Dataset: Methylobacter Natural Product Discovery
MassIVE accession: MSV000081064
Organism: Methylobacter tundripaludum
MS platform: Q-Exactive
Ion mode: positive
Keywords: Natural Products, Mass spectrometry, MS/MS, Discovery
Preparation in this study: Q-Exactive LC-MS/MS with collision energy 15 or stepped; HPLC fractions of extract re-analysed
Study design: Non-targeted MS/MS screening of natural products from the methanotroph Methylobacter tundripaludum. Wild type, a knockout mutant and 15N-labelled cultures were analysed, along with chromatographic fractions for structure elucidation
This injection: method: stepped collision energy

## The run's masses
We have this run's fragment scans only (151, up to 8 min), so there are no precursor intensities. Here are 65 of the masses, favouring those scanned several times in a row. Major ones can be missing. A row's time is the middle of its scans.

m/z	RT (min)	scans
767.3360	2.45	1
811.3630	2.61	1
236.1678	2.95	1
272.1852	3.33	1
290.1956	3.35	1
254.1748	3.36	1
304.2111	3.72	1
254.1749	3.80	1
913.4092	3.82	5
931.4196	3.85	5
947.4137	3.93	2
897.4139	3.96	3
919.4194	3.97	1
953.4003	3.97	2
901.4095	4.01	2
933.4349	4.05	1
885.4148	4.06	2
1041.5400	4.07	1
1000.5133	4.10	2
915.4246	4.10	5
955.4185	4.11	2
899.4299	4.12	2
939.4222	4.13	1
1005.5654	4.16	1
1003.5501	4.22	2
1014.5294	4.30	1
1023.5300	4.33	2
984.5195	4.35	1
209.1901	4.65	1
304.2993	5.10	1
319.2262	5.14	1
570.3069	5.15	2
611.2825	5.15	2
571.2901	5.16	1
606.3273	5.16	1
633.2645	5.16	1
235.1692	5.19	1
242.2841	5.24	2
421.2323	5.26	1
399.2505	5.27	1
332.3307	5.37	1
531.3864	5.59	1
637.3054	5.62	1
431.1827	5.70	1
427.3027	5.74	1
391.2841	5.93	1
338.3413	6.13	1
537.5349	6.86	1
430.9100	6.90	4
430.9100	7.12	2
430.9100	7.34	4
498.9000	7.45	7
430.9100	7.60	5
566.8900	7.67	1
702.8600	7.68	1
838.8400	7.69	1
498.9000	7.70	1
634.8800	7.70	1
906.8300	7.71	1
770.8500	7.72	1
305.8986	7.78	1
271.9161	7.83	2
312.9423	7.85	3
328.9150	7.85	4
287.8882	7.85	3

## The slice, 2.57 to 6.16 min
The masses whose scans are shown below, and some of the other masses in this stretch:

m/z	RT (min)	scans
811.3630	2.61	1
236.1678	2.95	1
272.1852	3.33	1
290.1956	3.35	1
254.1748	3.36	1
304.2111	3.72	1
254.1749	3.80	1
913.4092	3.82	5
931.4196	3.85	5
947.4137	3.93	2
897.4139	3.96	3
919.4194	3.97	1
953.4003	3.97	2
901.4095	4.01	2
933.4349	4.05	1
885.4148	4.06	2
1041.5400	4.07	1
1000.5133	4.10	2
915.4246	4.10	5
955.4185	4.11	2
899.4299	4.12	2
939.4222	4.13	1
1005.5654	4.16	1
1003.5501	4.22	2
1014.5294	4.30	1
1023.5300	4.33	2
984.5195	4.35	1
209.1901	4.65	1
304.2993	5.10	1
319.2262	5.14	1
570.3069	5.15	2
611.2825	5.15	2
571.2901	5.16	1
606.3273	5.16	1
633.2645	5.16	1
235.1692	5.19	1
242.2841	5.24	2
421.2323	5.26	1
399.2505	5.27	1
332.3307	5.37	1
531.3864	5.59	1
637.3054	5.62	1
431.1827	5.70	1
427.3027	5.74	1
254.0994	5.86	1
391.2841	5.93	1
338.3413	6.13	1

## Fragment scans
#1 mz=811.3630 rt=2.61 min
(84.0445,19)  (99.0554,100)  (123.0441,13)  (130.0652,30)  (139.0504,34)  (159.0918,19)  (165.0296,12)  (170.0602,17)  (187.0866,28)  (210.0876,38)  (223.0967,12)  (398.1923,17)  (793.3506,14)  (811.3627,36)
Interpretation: Mass differences fit H2O to 793.3506. Small ions: 159.0918 C10H11N2+, 139.0504 C6H7N2O2+, 130.0652 C9H8N+, 123.0441 C7H7O2+, 99.0554 C4H7N2O+, 84.0445 C4H6NO+. Commonly read as 159.0918 (tryptophan immonium), 130.0652 (indole methylene), 84.0445 (glutamate or glutamine fragment), though other structures fit. No formula scored well. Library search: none.

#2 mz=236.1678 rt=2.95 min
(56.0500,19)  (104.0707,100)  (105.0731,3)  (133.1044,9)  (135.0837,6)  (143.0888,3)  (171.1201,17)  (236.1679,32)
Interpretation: Tentative formulas, best first: C11H26NO2S+ 0.86. The first would be C11H25NO2S as [M+H]+. Assuming C11H26NO2S+: assigned ions: 171.1201 C10H19S+, 135.0837 C6H15OS+, 133.1044 C7H17S+, 104.0707 C4H10NO2+, 56.0500 C3H6N+. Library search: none.

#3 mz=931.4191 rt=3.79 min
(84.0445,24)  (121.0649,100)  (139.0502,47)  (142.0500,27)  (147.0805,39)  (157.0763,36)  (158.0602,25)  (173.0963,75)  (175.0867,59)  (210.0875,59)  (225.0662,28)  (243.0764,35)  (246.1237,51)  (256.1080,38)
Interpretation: Best ion formula, uncertain: C46H59N8O13+.
Peak formulas, by exact mass:
256.1080 = C14H14N3O2+
246.1237 = C13H16N3O2+
243.0764 = C13H11N2O3+
225.0662 = C13H9N2O2+
210.0875 = C9H12N3O3+
175.0867 = C10H11N2O+
173.0963 = C12H13O+
158.0602 = C10H8NO+
157.0763 = C10H9N2+
147.0805 = C10H11O+
142.0500 = C6H8NO3+
139.0502 = C6H7N2O2+
121.0649 = C8H9O+
84.0445 = C4H6NO+

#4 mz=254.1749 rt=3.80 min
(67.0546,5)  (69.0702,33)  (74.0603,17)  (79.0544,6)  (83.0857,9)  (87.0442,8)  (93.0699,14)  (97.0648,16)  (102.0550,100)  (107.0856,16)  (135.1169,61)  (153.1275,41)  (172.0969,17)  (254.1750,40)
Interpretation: Tentatively the lipid FA 10:1 amide of homoserine lactone (C14H23NO3, [M+H]+).
Peak formulas, by exact mass:
254.1750 = C14H24NO3+ precursor
172.0969 = C8H14NO3+ (C6H10 lost)
153.1275 = C10H17O+
135.1169 = C10H15+
107.0856 = C8H11+
102.0550 = C4H8NO2+
97.0648 = C6H9O+
93.0699 = C7H9+
87.0442 = C4H7O2+
83.0857 = C6H11+
79.0544 = C6H7+
74.0603 = C3H8NO+
69.0702 = C5H9+
67.0546 = C5H7+

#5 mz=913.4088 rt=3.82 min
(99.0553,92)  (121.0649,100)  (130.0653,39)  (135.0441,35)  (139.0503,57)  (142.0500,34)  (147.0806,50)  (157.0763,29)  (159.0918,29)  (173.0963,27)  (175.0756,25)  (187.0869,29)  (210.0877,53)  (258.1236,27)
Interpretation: Best ion formula, uncertain: C46H57N8O12+.
Peak formulas, by exact mass:
258.1236 = C14H16N3O2+
210.0877 = C9H12N3O3+
187.0869 = C11H11N2O+
175.0756 = C11H11O2+
173.0963 = C12H13O+
159.0918 = C10H11N2+
157.0763 = C10H9N2+
147.0806 = C10H11O+
142.0500 = C6H8NO3+
139.0503 = C6H7N2O2+
135.0441 = C8H7O2+
130.0653 = C9H8N+
121.0649 = C8H9O+
99.0553 = C4H7N2O+

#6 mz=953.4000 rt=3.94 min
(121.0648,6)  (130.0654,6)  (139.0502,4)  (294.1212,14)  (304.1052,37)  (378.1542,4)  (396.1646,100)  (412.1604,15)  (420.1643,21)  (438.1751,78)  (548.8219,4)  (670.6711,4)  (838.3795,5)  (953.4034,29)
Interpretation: Small ions: 130.0654 C9H8N+, 121.0648 C8H9O+. No formula scored well. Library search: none.

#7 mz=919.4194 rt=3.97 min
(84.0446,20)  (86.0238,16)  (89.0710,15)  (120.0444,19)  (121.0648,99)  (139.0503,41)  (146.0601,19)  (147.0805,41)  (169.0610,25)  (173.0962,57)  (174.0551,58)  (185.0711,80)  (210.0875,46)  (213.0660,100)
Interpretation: Best ion formula, uncertain: C45H59N8O13+.
Peak formulas, by exact mass:
213.0660 = C12H9N2O2+
210.0875 = C9H12N3O3+
185.0711 = C11H9N2O+
174.0551 = C10H8NO2+
173.0962 = C12H13O+
169.0610 = C7H9N2O3+
147.0805 = C10H11O+
146.0601 = C9H8NO+
139.0503 = C6H7N2O2+
121.0648 = C8H9O+
120.0444 = C7H6NO+
89.0710 = C3H9N2O+
86.0238 = C3H4NO2+
84.0446 = C4H6NO+

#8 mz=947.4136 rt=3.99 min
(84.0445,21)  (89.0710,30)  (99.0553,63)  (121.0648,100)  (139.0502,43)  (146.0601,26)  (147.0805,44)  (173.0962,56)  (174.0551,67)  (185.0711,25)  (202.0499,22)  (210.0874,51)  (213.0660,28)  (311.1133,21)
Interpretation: Best ion formula, uncertain: C46H59N8O14+. A better scan would help confirm this.
Peak formulas, by exact mass:
213.0660 = C12H9N2O2+
210.0874 = C9H12N3O3+
202.0499 = C11H8NO3+
185.0711 = C11H9N2O+
174.0551 = C10H8NO2+
173.0962 = C12H13O+
147.0805 = C10H11O+
146.0601 = C9H8NO+
139.0502 = C6H7N2O2+
121.0648 = C8H9O+
99.0553 = C4H7N2O+
89.0710 = C3H9N2O+
84.0445 = C4H6NO+

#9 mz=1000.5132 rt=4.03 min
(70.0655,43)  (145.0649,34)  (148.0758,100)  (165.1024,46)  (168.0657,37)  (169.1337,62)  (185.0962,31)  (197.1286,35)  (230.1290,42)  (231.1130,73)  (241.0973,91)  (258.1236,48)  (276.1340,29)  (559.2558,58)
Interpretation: Small ions: 169.1337 C9H17N2O+, 168.0657 C8H10NO3+, 165.1024 C9H13N2O+, 70.0655 C4H8N+. Commonly read as 70.0655 (proline immonium), though other structures fit. No formula scored well. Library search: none.

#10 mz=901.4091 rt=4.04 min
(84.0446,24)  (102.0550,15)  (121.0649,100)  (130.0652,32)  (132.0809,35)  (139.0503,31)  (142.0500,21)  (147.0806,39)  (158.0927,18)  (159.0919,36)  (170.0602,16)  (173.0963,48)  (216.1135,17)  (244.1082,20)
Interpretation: C45H57N8O12+; most likely C45H56N8O12 as [M+H]+. No structure assigned.
Peak formulas, by exact mass:
244.1082 = C13H14N3O2+
216.1135 = C12H14N3O+
173.0963 = C12H13O+
170.0602 = C11H8NO+
159.0919 = C10H11N2+
158.0927 = C6H12N3O2+
147.0806 = C10H11O+
142.0500 = C6H8NO3+
139.0503 = C6H7N2O2+
132.0809 = C9H10N+
130.0652 = C9H8N+
121.0649 = C8H9O+
102.0550 = C4H8NO2+
84.0446 = C4H6NO+

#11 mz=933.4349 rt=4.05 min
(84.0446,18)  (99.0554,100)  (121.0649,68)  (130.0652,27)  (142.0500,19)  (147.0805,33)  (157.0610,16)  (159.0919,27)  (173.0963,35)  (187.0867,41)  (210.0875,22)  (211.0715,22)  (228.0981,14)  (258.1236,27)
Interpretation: Best ion formula, uncertain: C46H61N8O13+. This ion alone may not settle the call.
Peak formulas, by exact mass:
258.1236 = C14H16N3O2+
211.0715 = C9H11N2O4+
210.0875 = C9H12N3O3+
187.0867 = C11H11N2O+
173.0963 = C12H13O+
159.0919 = C10H11N2+
157.0610 = C6H9N2O3+
147.0805 = C10H11O+
142.0500 = C6H8NO3+
130.0652 = C9H8N+
121.0649 = C8H9O+
99.0554 = C4H7N2O+
84.0446 = C4H6NO+

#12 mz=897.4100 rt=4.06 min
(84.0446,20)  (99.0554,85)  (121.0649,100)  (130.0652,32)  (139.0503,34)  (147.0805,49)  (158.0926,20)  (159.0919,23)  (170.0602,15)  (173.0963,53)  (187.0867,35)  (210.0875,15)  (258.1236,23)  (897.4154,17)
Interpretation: Best ion formula, uncertain: C46H57N8O11+.
Peak formulas, by exact mass:
897.4154 = C46H57N8O11+ precursor
258.1236 = C14H16N3O2+
210.0875 = C9H12N3O3+
187.0867 = C11H11N2O+
173.0963 = C12H13O+
170.0602 = C11H8NO+
159.0919 = C10H11N2+
158.0926 = C6H12N3O2+
147.0805 = C10H11O+
139.0503 = C6H7N2O2+
130.0652 = C9H8N+
121.0649 = C8H9O+
99.0554 = C4H7N2O+
84.0446 = C4H6NO+

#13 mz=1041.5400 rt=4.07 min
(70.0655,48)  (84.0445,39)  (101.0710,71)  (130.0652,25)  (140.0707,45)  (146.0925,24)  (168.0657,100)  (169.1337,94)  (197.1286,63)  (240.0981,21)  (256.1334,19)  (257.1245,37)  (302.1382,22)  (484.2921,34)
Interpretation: Small ions: 169.1337 C9H17N2O+, 168.0657 C8H10NO3+, 140.0707 C7H10NO2+, 130.0652 C9H8N+, 101.0710 C4H9N2O+, 84.0445 C4H6NO+, 70.0655 C4H8N+. Commonly read as 130.0652 (indole methylene), 84.0445 (glutamate or glutamine fragment), 70.0655 (proline immonium), though other structures fit. No formula scored well. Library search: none.

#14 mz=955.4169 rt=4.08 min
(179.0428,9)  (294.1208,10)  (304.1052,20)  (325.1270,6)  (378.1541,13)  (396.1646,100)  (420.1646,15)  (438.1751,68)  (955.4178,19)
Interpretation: Best ion formula, uncertain: C46H60N8NaO13+.

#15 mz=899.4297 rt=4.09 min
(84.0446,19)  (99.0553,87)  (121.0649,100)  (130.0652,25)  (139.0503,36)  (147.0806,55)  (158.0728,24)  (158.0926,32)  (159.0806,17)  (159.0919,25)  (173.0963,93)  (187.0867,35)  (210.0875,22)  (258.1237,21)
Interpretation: Best ion formula, uncertain: C46H59N8O11+.
Peak formulas, by exact mass:
258.1237 = C14H16N3O2+
210.0875 = C9H12N3O3+
187.0867 = C11H11N2O+
173.0963 = C12H13O+
159.0919 = C10H11N2+
159.0806 = C11H11O+
158.0926 = C6H12N3O2+
158.0728 = C11H10O+•
147.0806 = C10H11O+
139.0503 = C6H7N2O2+
130.0652 = C9H8N+
121.0649 = C8H9O+
99.0553 = C4H7N2O+
84.0446 = C4H6NO+

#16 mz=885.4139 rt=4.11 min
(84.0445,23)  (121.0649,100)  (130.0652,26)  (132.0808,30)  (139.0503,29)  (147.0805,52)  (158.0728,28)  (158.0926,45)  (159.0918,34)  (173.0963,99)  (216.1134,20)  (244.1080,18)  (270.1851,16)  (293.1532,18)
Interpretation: Best ion formula, uncertain: C45H57N8O11+.
Peak formulas, by exact mass:
293.1532 = C20H21O2+
270.1851 = C18H24NO+
244.1080 = C13H14N3O2+
216.1134 = C12H14N3O+
173.0963 = C12H13O+
159.0918 = C10H11N2+
158.0926 = C6H12N3O2+
158.0728 = C11H10O+•
147.0805 = C10H11O+
139.0503 = C6H7N2O2+
132.0808 = C9H10N+
130.0652 = C9H8N+
121.0649 = C8H9O+
84.0445 = C4H6NO+

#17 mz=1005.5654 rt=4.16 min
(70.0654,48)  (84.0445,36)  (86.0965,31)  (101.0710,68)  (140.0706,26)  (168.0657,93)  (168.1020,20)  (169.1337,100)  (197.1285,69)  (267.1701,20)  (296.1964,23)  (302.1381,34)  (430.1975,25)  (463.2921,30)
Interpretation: Small ions: 169.1337 C9H17N2O+, 168.0657 C8H10NO3+, 101.0710 C4H9N2O+, 86.0965 C5H12N+, 84.0445 C4H6NO+, 70.0654 C4H8N+. Commonly read as 86.0965 (leucine or isoleucine immonium), 84.0445 (glutamate or glutamine fragment), 70.0654 (proline immonium), though other structures fit. No formula scored well. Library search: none.

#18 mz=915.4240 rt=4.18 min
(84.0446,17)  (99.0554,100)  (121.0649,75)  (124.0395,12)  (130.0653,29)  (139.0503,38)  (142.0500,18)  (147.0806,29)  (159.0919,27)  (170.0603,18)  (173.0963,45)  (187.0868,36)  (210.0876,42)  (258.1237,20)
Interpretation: C46H59N8O12+; most likely C46H58N8O12 as [M+H]+. No structure assigned.
Peak formulas, by exact mass:
258.1237 = C14H16N3O2+
210.0876 = C9H12N3O3+
187.0868 = C11H11N2O+
173.0963 = C12H13O+
170.0603 = C11H8NO+
159.0919 = C10H11N2+
147.0806 = C10H11O+
142.0500 = C6H8NO3+
139.0503 = C6H7N2O2+
130.0653 = C9H8N+
124.0395 = C6H6NO2+
121.0649 = C8H9O+
99.0554 = C4H7N2O+
84.0446 = C4H6NO+

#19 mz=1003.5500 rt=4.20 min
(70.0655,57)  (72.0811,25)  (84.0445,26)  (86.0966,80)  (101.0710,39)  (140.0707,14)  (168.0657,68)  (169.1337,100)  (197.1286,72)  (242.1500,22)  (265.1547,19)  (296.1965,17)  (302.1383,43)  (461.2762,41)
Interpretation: Small ions: 169.1337 C9H17N2O+, 168.0657 C8H10NO3+, 140.0707 C7H10NO2+, 101.0710 C4H9N2O+, 86.0966 C5H12N+, 84.0445 C4H6NO+, 72.0811 C4H10N+, 70.0655 C4H8N+. Commonly read as 86.0966 (leucine or isoleucine immonium), 84.0445 (glutamate or glutamine fragment), 70.0655 (proline immonium), though other structures fit. No formula scored well. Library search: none.

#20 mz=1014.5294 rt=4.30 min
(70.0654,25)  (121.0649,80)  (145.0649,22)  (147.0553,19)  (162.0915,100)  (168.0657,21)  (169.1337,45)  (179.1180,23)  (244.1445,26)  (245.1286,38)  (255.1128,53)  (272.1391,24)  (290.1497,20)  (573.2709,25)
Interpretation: Small ions: 169.1337 C9H17N2O+, 168.0657 C8H10NO3+, 121.0649 C8H9O+, 70.0654 C4H8N+. Commonly read as 70.0654 (proline immonium), though other structures fit. No formula scored well. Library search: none.

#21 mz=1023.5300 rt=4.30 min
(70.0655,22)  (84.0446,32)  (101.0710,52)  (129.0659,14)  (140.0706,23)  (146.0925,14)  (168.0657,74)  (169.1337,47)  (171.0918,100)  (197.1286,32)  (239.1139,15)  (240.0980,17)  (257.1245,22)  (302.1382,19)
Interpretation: Small ions: 171.0918 C11H11N2+, 169.1337 C9H17N2O+, 168.0657 C8H10NO3+, 146.0925 C5H12N3O2+, 140.0706 C7H10NO2+, 129.0659 C5H9N2O2+, 101.0710 C4H9N2O+, 84.0446 C4H6NO+, 70.0655 C4H8N+. Commonly read as 84.0446 (glutamate or glutamine fragment), 70.0655 (proline immonium), though other structures fit. No formula scored well. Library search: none.

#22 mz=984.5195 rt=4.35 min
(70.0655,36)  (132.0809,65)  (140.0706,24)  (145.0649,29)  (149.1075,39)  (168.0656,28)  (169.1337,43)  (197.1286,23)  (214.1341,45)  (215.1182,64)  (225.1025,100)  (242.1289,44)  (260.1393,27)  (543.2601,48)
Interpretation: Small ions: 169.1337 C9H17N2O+, 168.0656 C8H10NO3+, 149.1075 C9H13N2+, 140.0706 C7H10NO2+, 132.0809 C9H10N+, 70.0655 C4H8N+. Commonly read as 70.0655 (proline immonium), though other structures fit. No formula scored well. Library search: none.

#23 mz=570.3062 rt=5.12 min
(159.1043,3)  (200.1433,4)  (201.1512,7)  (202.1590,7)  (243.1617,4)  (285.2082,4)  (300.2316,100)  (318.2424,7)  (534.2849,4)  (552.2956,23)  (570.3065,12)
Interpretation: Best ion formula, uncertain: C32H44NO8+.
Peak formulas, by exact mass:
570.3065 = C32H44NO8+ precursor
552.2956 = C32H42NO7+ (H2O lost)
318.2424 = C20H32NO2+
300.2316 = C20H30NO+
202.1590 = C14H20N+

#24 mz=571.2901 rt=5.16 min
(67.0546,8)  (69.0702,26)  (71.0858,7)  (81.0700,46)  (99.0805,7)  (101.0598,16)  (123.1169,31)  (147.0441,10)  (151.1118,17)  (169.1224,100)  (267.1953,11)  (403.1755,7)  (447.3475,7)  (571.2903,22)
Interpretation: Best ion formula, uncertain: C32H43O9+.
Peak formulas, by exact mass:
571.2903 = C32H43O9+ precursor
403.1755 = C22H27O7+
267.1953 = C16H27O3+
169.1224 = C10H17O2+
151.1118 = C10H15O+
147.0441 = C9H7O2+
123.1169 = C9H15+
101.0598 = C5H9O2+
99.0805 = C6H11O+
81.0700 = C6H9+
71.0858 = C5H11+
69.0702 = C5H9+
67.0546 = C5H7+

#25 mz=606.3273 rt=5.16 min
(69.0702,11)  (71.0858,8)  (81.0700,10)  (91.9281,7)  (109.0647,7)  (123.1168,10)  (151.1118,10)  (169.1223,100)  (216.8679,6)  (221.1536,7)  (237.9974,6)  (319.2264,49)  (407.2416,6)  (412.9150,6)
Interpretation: Small ions: 151.1118 C10H15O+, 123.1168 C9H15+, 81.0700 C6H9+, 71.0858 C5H11+, 69.0702 C5H9+. Tentative formulas, best first: C32H48NO10+ 0.42. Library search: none.

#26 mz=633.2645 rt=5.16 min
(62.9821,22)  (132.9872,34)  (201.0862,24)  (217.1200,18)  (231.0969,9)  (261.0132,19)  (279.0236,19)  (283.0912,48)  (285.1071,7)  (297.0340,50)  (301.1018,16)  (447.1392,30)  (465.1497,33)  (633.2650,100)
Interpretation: Tentative formulas, best first: C31H41N2O12+ 0.09. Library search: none.

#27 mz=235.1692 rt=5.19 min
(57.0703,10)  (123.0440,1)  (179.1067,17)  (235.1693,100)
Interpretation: Likely 3,5-Ditert-butyl-4-hydroxybenzaldehyde, CC(C)(C)c1cc(C=O)cc(C(C)(C)C)c1O (C15H22O2, [M+H]+).
Possible structures for C15H22O2 [M+H]+ (probability):
3,5-Ditert-butyl-4-hydroxybenzaldehyde, CC(C)(C)c1cc(C=O)cc(C(C)(C)C)c1O (88%)
3,5-Di-tert-butylsalicylaldehyde, CC(C)(C)c1cc(C=O)c(O)c(C(C)(C)C)c1 (6%)
other (6%)
Peak formulas, by exact mass:
235.1693 = C15H23O2+ precursor
179.1067 = C11H15O2+ (C4H8 lost)
123.0440 = C7H7O2+
57.0703 = C4H9+

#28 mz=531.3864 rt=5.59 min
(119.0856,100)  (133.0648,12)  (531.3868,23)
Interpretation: C27H56NaO8+; most likely C27H56O8 as [M+Na]+. No structure assigned. This ion alone may not settle the call.
Peak formulas, by exact mass:
531.3868 = C27H56NaO8+ precursor
133.0648 = C9H9O+
119.0856 = C9H11+

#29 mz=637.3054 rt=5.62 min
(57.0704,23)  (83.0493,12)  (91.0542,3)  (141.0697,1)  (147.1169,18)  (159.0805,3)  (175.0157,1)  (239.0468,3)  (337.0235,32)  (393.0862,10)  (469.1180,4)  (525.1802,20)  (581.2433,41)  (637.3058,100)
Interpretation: Best ion formula, uncertain: C33H51O8P2+.
Possible structures for C33H50O8P2 [M+H]+ (probability):
CC(C)(C)c1ccc(OP2(=O)OCC3(CO2)COP(=O)(Oc2ccc(C(C)(C)C)cc2C(C)(C)C)OC3)c(C(C)(C)C)c1 (49%)
other (51%)
Peak formulas, by exact mass:
637.3058 = C33H51O8P2+ precursor
581.2433 = C29H43O8P2+ (C4H8 lost)
525.1802 = C25H35O8P2+
469.1180 = C21H27O8P2+
393.0862 = C15H23O8P2+
337.0235 = C11H15O8P2+
239.0468 = C11H12O4P+
159.0805 = C11H11O+
147.1169 = C11H15+
91.0542 = C7H7+
83.0493 = C5H7O+
57.0704 = C4H9+

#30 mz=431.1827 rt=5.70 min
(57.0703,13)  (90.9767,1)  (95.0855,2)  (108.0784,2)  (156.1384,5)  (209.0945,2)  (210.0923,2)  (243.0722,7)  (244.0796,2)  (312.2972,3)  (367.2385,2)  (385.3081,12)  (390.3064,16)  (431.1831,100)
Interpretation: Small ions: 156.1384 C9H18NO+, 95.0855 C7H11+, 57.0703 C4H9+. No formula scored well. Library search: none.

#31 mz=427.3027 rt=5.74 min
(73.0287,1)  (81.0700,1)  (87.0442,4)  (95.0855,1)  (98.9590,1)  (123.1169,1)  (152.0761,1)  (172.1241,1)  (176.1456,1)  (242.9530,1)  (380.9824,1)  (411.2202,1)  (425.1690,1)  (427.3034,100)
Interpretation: Best ion formula, uncertain: C24H43O6+. A better scan would help confirm this.
Possible structures for C24H42O6 [M+H]+ (probability):
CC(C)(C)CC(C)(C)c1ccc(OCCOCCOCCOCCOCCO)cc1 (42%)
CCCCCC(C)(C)c1ccc(OCCOCCOCCOCCOCCO)cc1 (4%)
other (54%)
Peak formulas, by exact mass:
427.3034 = C24H43O6+ precursor
172.1241 = C13H16+•
123.1169 = C9H15+
95.0855 = C7H11+
87.0442 = C4H7O2+
81.0700 = C6H9+
73.0287 = C3H5O2+

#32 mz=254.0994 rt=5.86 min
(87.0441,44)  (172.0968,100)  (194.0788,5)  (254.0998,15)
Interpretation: [M+Na]+ of C10H17NO5; best candidate, uncertain: 2-[acetyl(2-acetyloxyethyl)amino]ethyl acetate, CC(=O)OCCN(CCOC(C)=O)C(C)=O. Class: Carboxylic acids and derivatives.
Possible structures for C10H17NO5 [M+Na]+ (probability):
2-[acetyl(2-acetyloxyethyl)amino]ethyl acetate, CC(=O)OCCN(CCOC(C)=O)C(C)=O (65%)
other (35%)
Peak formulas, by exact mass:
254.0998 = C10H17NNaO5+ precursor
194.0788 = C8H13NNaO3+ (C2H4O2 lost)
172.0968 = C8H14NO3+ (C2H3NaO2 lost)
87.0441 = C4H7O2+

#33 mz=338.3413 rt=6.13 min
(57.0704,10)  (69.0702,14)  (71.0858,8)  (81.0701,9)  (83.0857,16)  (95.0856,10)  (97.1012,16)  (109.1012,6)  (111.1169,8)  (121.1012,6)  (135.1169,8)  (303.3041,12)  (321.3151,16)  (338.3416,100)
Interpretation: C22H44NO+; most likely C22H43NO as [M+H]+. No structure assigned. Class: Fatty Acyls.
Peak formulas, by exact mass:
338.3416 = C22H44NO+ precursor
321.3151 = C22H41O+ (NH3 lost)
303.3041 = C22H39+ (H2O + NH3 lost)
135.1169 = C10H15+
121.1012 = C9H13+
111.1169 = C8H15+
109.1012 = C8H13+
97.1012 = C7H13+
95.0856 = C7H11+
83.0857 = C6H11+
81.0701 = C6H9+
71.0858 = C5H11+
69.0702 = C5H9+
57.0704 = C4H9+

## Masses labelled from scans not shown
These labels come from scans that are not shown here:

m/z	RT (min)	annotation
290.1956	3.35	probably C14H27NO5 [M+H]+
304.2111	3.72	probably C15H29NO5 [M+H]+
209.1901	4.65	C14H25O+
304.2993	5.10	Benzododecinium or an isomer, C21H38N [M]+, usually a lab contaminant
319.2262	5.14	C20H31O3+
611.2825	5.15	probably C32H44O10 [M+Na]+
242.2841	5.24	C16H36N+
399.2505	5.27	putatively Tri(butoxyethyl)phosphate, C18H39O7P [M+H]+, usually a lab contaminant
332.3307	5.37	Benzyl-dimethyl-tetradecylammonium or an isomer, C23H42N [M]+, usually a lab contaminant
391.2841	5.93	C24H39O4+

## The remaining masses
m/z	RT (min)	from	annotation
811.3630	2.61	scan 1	unlabelled
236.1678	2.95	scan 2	unlabelled
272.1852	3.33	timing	probably [M+H-H2O]+ of the molecule that gives 290.1956 (C14H27NO5)
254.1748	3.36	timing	probably [M+H-2H2O]+ of the molecule that gives 290.1956 (C14H27NO5)
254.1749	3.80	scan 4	tentatively FA 10:1 amide of homoserine lactone, C14H23NO3 [M+H]+
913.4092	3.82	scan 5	tentatively C46H57N8O12+
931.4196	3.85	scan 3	tentatively C46H59N8O13+
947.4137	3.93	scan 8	tentatively C46H59N8O14+
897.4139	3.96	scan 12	tentatively C46H57N8O11+
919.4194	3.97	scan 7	tentatively C45H59N8O13+
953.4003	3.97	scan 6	unlabelled
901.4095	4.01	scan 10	probably C45H56N8O12 [M+H]+
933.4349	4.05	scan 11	tentatively C46H61N8O13+
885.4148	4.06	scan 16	tentatively C45H57N8O11+
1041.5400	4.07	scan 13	unlabelled
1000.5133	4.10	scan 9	unlabelled
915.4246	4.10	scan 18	probably C46H58N8O12 [M+H]+
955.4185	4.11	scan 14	tentatively C46H60N8NaO13+
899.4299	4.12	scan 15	tentatively C46H59N8O11+
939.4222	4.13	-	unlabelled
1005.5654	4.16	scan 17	unlabelled
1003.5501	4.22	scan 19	unlabelled
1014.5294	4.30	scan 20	unlabelled
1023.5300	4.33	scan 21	unlabelled
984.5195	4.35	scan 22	unlabelled
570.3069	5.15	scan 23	tentatively C32H44NO8+
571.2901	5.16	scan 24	tentatively C32H43O9+
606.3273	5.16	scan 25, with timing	probably [M+NH4]+ of the molecule that gives 611.2825 (C32H44O10)
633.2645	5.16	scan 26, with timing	probably [M+2Na-H]+ of the molecule that gives 611.2825 (C32H44O10)
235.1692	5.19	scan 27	likely 3,5-Ditert-butyl-4-hydroxybenzaldehyde, C15H22O2 [M+H]+, usually a lab contaminant
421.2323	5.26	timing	probably [M+Na]+ of the molecule that gives 399.2505 (putatively Tri(butoxyethyl)phosphate), usually a lab contaminant
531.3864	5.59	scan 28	probably C27H56O8 [M+Na]+
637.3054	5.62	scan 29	tentatively C33H51O8P2+
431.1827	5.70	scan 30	unlabelled
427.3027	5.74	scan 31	tentatively C24H43O6+
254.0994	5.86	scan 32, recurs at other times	tentatively 2-[acetyl(2-acetyloxyethyl)amino]ethyl acetate, C10H17NO5 [M+Na]+, usually a lab contaminant (perhaps background, or a peak's tail)
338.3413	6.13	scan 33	probably C22H43NO [M+H]+

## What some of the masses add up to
- At 3.35 min, 3 masses probably come from one molecule, C14H27NO5: 290.1956 [M+H]+, 272.1852 [M+H-H2O]+ and 254.1748 [M+H-2H2O]+.
- At 5.15 min, 3 masses probably come from one molecule, C32H44O10: 611.2825 [M+Na]+, 606.3273 [M+NH4]+ and 633.2645 [M+2Na-H]+.
- At 5.27 min, 2 masses probably come from one molecule, putatively Tri(butoxyethyl)phosphate (C18H39O7P), usually a lab contaminant: 399.2505 [M+H]+ and 421.2323 [M+Na]+.